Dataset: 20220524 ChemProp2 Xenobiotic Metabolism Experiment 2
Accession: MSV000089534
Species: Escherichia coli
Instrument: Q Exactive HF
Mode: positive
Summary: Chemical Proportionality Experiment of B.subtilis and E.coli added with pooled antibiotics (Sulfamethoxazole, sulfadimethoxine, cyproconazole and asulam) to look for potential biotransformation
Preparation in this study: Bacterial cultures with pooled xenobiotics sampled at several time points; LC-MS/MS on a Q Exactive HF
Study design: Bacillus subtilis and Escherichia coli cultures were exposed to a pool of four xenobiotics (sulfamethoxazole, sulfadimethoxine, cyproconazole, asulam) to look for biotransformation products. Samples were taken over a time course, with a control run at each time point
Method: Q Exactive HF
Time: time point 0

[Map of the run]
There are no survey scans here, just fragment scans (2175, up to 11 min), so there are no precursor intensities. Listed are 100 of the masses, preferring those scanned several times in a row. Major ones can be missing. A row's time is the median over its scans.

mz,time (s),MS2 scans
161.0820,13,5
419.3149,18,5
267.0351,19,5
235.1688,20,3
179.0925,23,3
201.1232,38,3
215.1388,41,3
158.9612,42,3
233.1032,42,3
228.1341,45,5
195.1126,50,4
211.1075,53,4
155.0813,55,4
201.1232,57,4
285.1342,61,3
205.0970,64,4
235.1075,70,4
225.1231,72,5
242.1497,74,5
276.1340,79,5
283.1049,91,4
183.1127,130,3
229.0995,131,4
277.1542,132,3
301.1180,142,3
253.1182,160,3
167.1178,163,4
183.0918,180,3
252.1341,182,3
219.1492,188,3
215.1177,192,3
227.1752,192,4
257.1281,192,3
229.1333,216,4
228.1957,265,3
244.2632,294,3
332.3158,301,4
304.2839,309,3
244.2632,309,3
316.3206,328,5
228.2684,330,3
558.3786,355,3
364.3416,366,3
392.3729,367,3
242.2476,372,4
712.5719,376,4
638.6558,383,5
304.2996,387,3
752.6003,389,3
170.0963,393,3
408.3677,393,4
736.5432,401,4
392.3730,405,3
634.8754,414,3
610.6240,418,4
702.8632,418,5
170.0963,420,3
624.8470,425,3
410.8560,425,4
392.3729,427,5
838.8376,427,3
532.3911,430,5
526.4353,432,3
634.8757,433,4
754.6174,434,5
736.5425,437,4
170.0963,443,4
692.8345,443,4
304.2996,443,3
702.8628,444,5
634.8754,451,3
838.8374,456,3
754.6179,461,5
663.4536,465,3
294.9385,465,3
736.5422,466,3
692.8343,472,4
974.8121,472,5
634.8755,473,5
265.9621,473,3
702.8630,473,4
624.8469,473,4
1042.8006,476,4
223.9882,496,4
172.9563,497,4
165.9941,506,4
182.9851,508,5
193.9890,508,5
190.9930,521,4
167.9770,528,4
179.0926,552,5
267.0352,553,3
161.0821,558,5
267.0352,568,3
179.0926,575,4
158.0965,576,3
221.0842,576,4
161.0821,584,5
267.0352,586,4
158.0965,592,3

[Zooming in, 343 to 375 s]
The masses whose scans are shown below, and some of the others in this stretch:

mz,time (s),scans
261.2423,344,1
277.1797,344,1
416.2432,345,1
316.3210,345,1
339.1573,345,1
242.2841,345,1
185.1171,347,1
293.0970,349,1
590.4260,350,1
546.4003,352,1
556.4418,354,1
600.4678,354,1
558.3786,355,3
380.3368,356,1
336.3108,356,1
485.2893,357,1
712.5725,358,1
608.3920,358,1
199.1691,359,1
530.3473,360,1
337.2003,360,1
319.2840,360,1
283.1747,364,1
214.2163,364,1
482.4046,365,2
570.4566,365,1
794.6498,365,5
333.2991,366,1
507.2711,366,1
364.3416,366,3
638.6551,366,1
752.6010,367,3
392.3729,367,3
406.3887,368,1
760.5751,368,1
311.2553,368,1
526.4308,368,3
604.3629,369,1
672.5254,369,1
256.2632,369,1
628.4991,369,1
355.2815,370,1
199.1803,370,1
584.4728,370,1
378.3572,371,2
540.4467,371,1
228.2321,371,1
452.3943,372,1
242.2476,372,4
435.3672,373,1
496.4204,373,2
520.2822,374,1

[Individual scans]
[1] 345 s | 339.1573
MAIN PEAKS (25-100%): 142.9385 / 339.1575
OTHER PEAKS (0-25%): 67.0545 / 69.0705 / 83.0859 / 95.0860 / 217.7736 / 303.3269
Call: Fragments with one fitting formula: 95.0860 C7H11+, 83.0859 C6H11+. No confident formula. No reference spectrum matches.

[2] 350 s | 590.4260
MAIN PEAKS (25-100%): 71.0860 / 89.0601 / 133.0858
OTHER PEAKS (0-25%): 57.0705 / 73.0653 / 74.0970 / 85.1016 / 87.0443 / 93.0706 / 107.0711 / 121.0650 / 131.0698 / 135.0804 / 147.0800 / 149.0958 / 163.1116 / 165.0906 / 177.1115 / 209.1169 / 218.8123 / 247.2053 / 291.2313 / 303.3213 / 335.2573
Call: [M+NH4]+ of C31H56O9; a weak lead is CCCCCCCCCc1ccc(OCCOCCOCCOCCOCCOCCOCCOCCO)cc1 or something close to it. (p = 0.53). Class: Phenol ethers.
Possible structures for C31H56O9 [M+NH4]+ (probability): CCCCCCCCCc1ccc(OCCOCCOCCOCCOCCOCCOCCOCCO)cc1 0.42; CCCCCCC(C)(C)c1ccc(OCCOCCOCCOCCOCCOCCOCCOCCO)cc1 0.07; CCC(C)CCC(CC)c1ccc(OCCOCCOCCOCCOCCOCCOCCOCCO)cc1 0.03; none of these 0.48
Peak formulas, by exact mass: 291.2313 C19H31O2+; 247.2053 C17H27O+; 165.0906 C10H13O2+; 147.0800 C10H11O+; 121.0650 C8H9O+; 87.0443 C4H7O2+; 85.1016 C6H13+; 71.0860 C5H11+; 57.0705 C4H9+

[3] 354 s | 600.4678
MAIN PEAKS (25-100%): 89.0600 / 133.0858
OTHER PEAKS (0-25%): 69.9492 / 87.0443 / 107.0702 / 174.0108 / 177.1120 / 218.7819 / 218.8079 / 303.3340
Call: [M+NH4]+ of C30H62O10; probably Polidocanol, CCCCCCCCCCCCOCCOCCOCCOCCOCCOCCOCCOCCOCCO or a near isomer. (p = 0.86). Class: Organooxygen compounds.
Peak formulas, by exact mass: 177.1120 C8H17O4+; 133.0858 C6H13O3+; 107.0702 C4H11O3+; 89.0600 C4H9O2+; 87.0443 C4H7O2+

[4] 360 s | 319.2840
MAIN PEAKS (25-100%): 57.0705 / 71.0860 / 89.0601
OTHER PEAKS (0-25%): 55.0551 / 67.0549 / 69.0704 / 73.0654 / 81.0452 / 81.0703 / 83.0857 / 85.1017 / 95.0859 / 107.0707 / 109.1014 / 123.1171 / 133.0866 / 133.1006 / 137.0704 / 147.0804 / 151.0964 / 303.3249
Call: [M+H]+ of C18H38O4; probably Triethylene Glycol Monododecyl Ether, CCCCCCCCCCCCOCCOCCOCCO or a near isomer. (p = 0.75). Class: Organooxygen compounds.
Peak formulas, by exact mass: 151.0964 C6H15O4+; 109.1014 C8H13+; 107.0707 C4H11O3+; 95.0859 C7H11+; 85.1017 C6H13+; 81.0703 C6H9+; 71.0860 C5H11+; 69.0704 C5H9+; 67.0549 C5H7+; 57.0705 C4H9+

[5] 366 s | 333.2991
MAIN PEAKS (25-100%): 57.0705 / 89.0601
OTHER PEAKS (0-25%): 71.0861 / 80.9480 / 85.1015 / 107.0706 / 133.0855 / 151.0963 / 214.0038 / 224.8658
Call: [M+H]+ of C19H40O4; a weak lead is 2-[2-(2-tridecoxyethoxy)ethoxy]ethanol, CCCCCCCCCCCCCOCCOCCOCCO or something close to it. (p = 0.64). Class: Organooxygen compounds.
Peak formulas, by exact mass: 151.0963 C6H15O4+; 107.0706 C4H11O3+; 85.1015 C6H13+; 71.0861 C5H11+; 57.0705 C4H9+

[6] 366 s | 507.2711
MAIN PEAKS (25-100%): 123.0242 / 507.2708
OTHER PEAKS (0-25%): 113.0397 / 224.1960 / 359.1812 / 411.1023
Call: The ion is C29H40NaO6+. Another ion of the same compound would help confirm this.

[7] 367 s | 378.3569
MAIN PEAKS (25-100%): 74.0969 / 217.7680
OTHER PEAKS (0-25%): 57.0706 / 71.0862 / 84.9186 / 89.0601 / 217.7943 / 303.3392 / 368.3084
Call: Fragments with one fitting formula: 89.0601 C4H9O2+, 74.0969 C4H12N+. No confident formula. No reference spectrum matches.

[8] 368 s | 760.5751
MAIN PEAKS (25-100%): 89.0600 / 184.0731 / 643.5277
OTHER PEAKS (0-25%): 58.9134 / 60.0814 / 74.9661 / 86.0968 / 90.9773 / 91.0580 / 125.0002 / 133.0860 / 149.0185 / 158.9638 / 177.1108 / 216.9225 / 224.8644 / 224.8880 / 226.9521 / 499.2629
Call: Fragments with one fitting formula: 133.0860 C6H13O3+, 89.0600 C4H9O2+, 86.0968 C5H12N+. Commonly read as 89.0600 (polyethylene glycol unit), though other structures fit. No confident formula. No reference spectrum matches.

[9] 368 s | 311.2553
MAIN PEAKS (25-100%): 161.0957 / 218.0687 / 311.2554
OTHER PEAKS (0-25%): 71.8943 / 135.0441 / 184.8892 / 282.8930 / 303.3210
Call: The ion is C17H36NaO3+. Another ion of the same compound would help confirm this.

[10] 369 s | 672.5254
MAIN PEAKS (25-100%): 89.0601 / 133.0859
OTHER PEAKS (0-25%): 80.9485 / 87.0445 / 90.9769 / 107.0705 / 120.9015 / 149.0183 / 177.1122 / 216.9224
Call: C34H74NO11+; most likely C34H70O11 as [M+NH4]+. No structure assigned. (p = 0.89). Class: Organooxygen compounds.
Possible structures for C34H70O11 [M+NH4]+ (probability): CCCCCCCCCCCCCCOCCOCCOCCOCCOCCOCCOCCOCCOCCOCCO 0.28; CCCCCCCCCCCCC(C)OCCOCCOCCOCCOCCOCCOCCOCCOCCOCCO (in silico) 0.05; none of these 0.67
Peak formulas, by exact mass: 177.1122 C8H17O4+; 133.0859 C6H13O3+; 89.0601 C4H9O2+; 87.0445 C4H7O2+

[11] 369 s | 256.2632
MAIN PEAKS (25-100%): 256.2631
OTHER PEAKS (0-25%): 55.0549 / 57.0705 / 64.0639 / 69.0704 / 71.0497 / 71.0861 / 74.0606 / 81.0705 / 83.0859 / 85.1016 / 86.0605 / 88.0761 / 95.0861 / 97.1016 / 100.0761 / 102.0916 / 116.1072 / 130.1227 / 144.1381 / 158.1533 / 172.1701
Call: [M+H]+ of C16H33NO; probably Palmitamide, CCCCCCCCCCCCCCCC(N)=O or a near isomer. (p = 0.88).
Peak formulas, by exact mass: 256.2631 precursor; 144.1381 C8H18NO+; 130.1227 C7H16NO+; 116.1072 C6H14NO+; 102.0916 C5H12NO+; 100.0761 C5H10NO+; 97.1016 C7H13+; 95.0861 C7H11+; 88.0761 C4H10NO+; 86.0605 C4H8NO+; 85.1016 C6H13+; 83.0859 C6H11+; 74.0606 C3H8NO+; 71.0861 C5H11+; 71.0497 C4H7O+; 69.0704 C5H9+; 57.0705 C4H9+; 55.0549 C4H7+

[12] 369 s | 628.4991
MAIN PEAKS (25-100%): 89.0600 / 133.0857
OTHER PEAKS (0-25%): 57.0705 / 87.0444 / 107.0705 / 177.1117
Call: [M+NH4]+ of C32H66O10; a weak lead is CCCCCCCCCCCCCCOCCOCCOCCOCCOCCOCCOCCOCCOCCO or something close to it. (p = 0.66). Class: Organooxygen compounds.
Peak formulas, by exact mass: 177.1117 C8H17O4+; 133.0857 C6H13O3+; 89.0600 C4H9O2+; 87.0444 C4H7O2+

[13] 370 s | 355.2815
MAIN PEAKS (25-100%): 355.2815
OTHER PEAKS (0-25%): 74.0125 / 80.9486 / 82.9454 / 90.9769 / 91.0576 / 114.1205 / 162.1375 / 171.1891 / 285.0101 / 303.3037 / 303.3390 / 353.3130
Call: Appears at about the same time as scan 5, and together they fit one molecule, C19H40O4, as [M+H]+ there and [M+Na]+ here. So this ion is probably C19H40NaO4+.

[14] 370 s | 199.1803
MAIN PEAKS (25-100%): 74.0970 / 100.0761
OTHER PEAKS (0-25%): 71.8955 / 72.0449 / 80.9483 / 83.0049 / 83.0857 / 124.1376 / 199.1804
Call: C11H23N2O+; most likely C11H22N2O as [M+H]+. No structure assigned. (p = 0.81).
Possible structures for C11H22N2O [M+H]+ (probability): 3-cyclohexyl-1,1-diethylurea, CCN(CC)C(=O)NC1CCCCC1 0.19; none of these 0.81
Peak formulas, by exact mass: 199.1804 precursor; 100.0761 C5H10NO+ (C6H13N lost); 74.0970 C4H12N+; 72.0449 C3H6NO+

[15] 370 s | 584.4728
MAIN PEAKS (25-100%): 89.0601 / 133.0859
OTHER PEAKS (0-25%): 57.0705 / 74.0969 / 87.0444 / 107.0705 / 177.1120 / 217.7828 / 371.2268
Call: [M+NH4]+ of C30H62O9; a weak lead is CCCCCCCCCCCCCCOCCOCCOCCOCCOCCOCCOCCOCCO or something close to it. (p = 0.60). Class: Organooxygen compounds.
Peak formulas, by exact mass: 177.1120 C8H17O4+; 133.0859 C6H13O3+; 89.0601 C4H9O2+; 87.0444 C4H7O2+

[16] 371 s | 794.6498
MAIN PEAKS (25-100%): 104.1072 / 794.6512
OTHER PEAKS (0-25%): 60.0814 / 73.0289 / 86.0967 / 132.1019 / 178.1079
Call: Ion formula probably C47H88NO8+. (p = 0.67).
Peak formulas, by exact mass: 794.6512 precursor; 132.1019 C6H14NO2+; 104.1072 C5H14NO+; 86.0967 C5H12N+; 73.0289 C3H5O2+; 60.0814 C3H10N+

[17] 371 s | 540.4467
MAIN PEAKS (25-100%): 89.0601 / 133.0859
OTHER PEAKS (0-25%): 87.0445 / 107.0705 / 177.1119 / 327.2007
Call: [M+NH4]+ of C28H58O8; a weak lead is CCCCCCCCCCCCCCOCCOCCOCCOCCOCCOCCOCCO or something close to it. (p = 0.60). Class: Organooxygen compounds.
Peak formulas, by exact mass: 327.2007 C14H31O8+

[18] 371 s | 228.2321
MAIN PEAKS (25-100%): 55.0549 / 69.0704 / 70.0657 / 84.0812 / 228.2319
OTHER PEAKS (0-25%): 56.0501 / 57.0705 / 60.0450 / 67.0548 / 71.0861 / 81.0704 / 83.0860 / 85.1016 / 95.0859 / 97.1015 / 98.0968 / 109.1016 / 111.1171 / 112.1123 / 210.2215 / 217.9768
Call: C14H30NO+; most likely C14H29NO as [M+H]+. No structure assigned. (p = 0.86).
Peak formulas, by exact mass: 228.2319 precursor; 210.2215 C14H28N+ (H2O lost); 111.1171 C8H15+; 98.0968 C6H12N+; 97.1015 C7H13+; 95.0859 C7H11+; 85.1016 C6H13+; 84.0812 C5H10N+; 83.0860 C6H11+; 81.0704 C6H9+; 71.0861 C5H11+; 70.0657 C4H8N+; 69.0704 C5H9+; 67.0548 C5H7+; 57.0705 C4H9+; 56.0501 C3H6N+; 55.0549 C4H7+

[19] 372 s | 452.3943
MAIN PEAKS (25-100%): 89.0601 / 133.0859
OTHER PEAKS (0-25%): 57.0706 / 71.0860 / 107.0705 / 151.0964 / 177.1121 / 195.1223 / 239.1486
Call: [M+NH4]+ of C24H50O6; probably CCCCCCCCCCCCCCOCCOCCOCCOCCOCCO or a near isomer. (p = 0.75).
Peak formulas, by exact mass: 239.1486 C10H23O6+; 151.0964 C6H15O4+

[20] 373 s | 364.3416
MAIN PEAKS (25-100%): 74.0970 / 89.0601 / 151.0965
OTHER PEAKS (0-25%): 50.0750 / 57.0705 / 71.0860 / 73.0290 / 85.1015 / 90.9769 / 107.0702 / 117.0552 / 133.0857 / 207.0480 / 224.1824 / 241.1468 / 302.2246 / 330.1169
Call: Ion formula probably C20H46NO4+. (p = 0.80).
Peak formulas, by exact mass: 151.0965 C6H15O4+; 107.0702 C4H11O3+; 73.0290 C3H5O2+; 71.0860 C5H11+; 57.0705 C4H9+

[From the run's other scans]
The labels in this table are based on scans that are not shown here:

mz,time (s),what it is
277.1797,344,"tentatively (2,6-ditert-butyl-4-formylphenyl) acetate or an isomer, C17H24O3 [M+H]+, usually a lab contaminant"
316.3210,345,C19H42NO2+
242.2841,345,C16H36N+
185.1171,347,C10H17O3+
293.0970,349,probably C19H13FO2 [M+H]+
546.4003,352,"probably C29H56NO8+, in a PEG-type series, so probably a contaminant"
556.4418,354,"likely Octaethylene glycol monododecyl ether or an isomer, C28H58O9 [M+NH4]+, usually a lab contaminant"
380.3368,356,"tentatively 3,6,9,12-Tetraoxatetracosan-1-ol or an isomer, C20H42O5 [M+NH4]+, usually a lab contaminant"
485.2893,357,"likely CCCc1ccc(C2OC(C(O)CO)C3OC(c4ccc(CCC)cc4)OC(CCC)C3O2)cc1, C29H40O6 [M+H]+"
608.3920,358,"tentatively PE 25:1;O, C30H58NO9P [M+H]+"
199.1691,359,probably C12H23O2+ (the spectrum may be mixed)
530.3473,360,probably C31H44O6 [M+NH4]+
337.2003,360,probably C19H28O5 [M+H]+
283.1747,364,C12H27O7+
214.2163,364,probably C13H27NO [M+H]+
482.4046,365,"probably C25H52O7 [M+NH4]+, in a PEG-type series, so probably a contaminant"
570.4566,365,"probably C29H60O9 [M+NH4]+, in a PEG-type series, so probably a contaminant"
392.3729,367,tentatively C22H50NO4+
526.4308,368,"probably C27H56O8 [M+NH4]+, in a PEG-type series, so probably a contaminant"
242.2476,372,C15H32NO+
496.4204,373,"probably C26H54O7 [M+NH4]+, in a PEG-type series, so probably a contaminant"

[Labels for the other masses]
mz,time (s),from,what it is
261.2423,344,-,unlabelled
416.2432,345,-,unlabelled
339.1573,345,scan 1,unlabelled
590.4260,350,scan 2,"tentatively CCCCCCCCCc1ccc(OCCOCCOCCOCCOCCOCCOCCOCCO)cc1 or an isomer, C31H56O9 [M+NH4]+, usually a lab contaminant"
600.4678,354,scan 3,"likely Polidocanol or an isomer, C30H62O10 [M+NH4]+, usually a lab contaminant"
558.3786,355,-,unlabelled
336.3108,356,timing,"probably [M+NH4]+ of the molecule that gives 319.2840 (likely Triethylene Glycol Monododecyl Ether or an isomer), usually a lab contaminant"
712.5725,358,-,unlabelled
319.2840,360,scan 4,"likely Triethylene Glycol Monododecyl Ether or an isomer, C18H38O4 [M+H]+, usually a lab contaminant"
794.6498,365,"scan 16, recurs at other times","tentatively C47H88NO8+ (perhaps background, or a peak's tail)"
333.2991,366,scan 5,"tentatively 2-[2-(2-tridecoxyethoxy)ethoxy]ethanol or an isomer, C19H40O4 [M+H]+, usually a lab contaminant"
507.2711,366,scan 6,probably C29H40NaO6+
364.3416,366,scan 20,"tentatively C20H46NO4+, in a PEG-type series, so probably a contaminant"
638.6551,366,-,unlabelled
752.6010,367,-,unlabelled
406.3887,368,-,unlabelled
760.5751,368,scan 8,unlabelled
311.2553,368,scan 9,probably C17H36NaO3+
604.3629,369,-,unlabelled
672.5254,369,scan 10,"probably C34H70O11 [M+NH4]+, in a PEG-type series, so probably a contaminant"
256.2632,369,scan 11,"likely Palmitamide or an isomer, C16H33NO [M+H]+, usually a lab contaminant"
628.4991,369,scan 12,"tentatively CCCCCCCCCCCCCCOCCOCCOCCOCCOCCOCCOCCOCCOCCO or an isomer, C32H66O10 [M+NH4]+, usually a lab contaminant"
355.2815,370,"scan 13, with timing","probably [M+Na]+ of the molecule that gives 333.2991 (tentatively 2-[2-(2-tridecoxyethoxy)ethoxy]ethanol or an isomer), usually a lab contaminant"
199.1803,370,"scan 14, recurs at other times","probably C11H22N2O [M+H]+ (perhaps background, or a peak's tail)"
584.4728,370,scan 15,"tentatively CCCCCCCCCCCCCCOCCOCCOCCOCCOCCOCCOCCOCCO or an isomer, C30H62O9 [M+NH4]+, usually a lab contaminant"
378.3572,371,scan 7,unlabelled
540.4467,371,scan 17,"tentatively CCCCCCCCCCCCCCOCCOCCOCCOCCOCCOCCOCCO or an isomer, C28H58O8 [M+NH4]+, usually a lab contaminant"
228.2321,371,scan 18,probably C14H29NO [M+H]+
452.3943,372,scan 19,"likely CCCCCCCCCCCCCCOCCOCCOCCOCCOCCO or an isomer, C24H50O6 [M+NH4]+, usually a lab contaminant"
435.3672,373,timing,"probably [M+H]+ of the molecule that gives 452.3943 (likely CCCCCCCCCCCCCCOCCOCCOCCOCCOCCO or an isomer), usually a lab contaminant"
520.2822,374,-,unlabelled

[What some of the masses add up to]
- At 360 s, 2 masses probably come from one molecule, likely Triethylene Glycol Monododecyl Ether or an isomer (C18H38O4), usually a lab contaminant: 319.2840 [M+H]+ and 336.3108 [M+NH4]+.
- At 366 s, 2 masses probably come from one molecule, tentatively 2-[2-(2-tridecoxyethoxy)ethoxy]ethanol or an isomer (C19H40O4), usually a lab contaminant: 333.2991 [M+H]+ and 355.2815 [M+Na]+.
- At 372 s, 2 masses probably come from one molecule, likely CCCCCCCCCCCCCCOCCOCCOCCOCCOCCO or an isomer (C24H50O6), usually a lab contaminant: 452.3943 [M+NH4]+ and 435.3672 [M+H]+.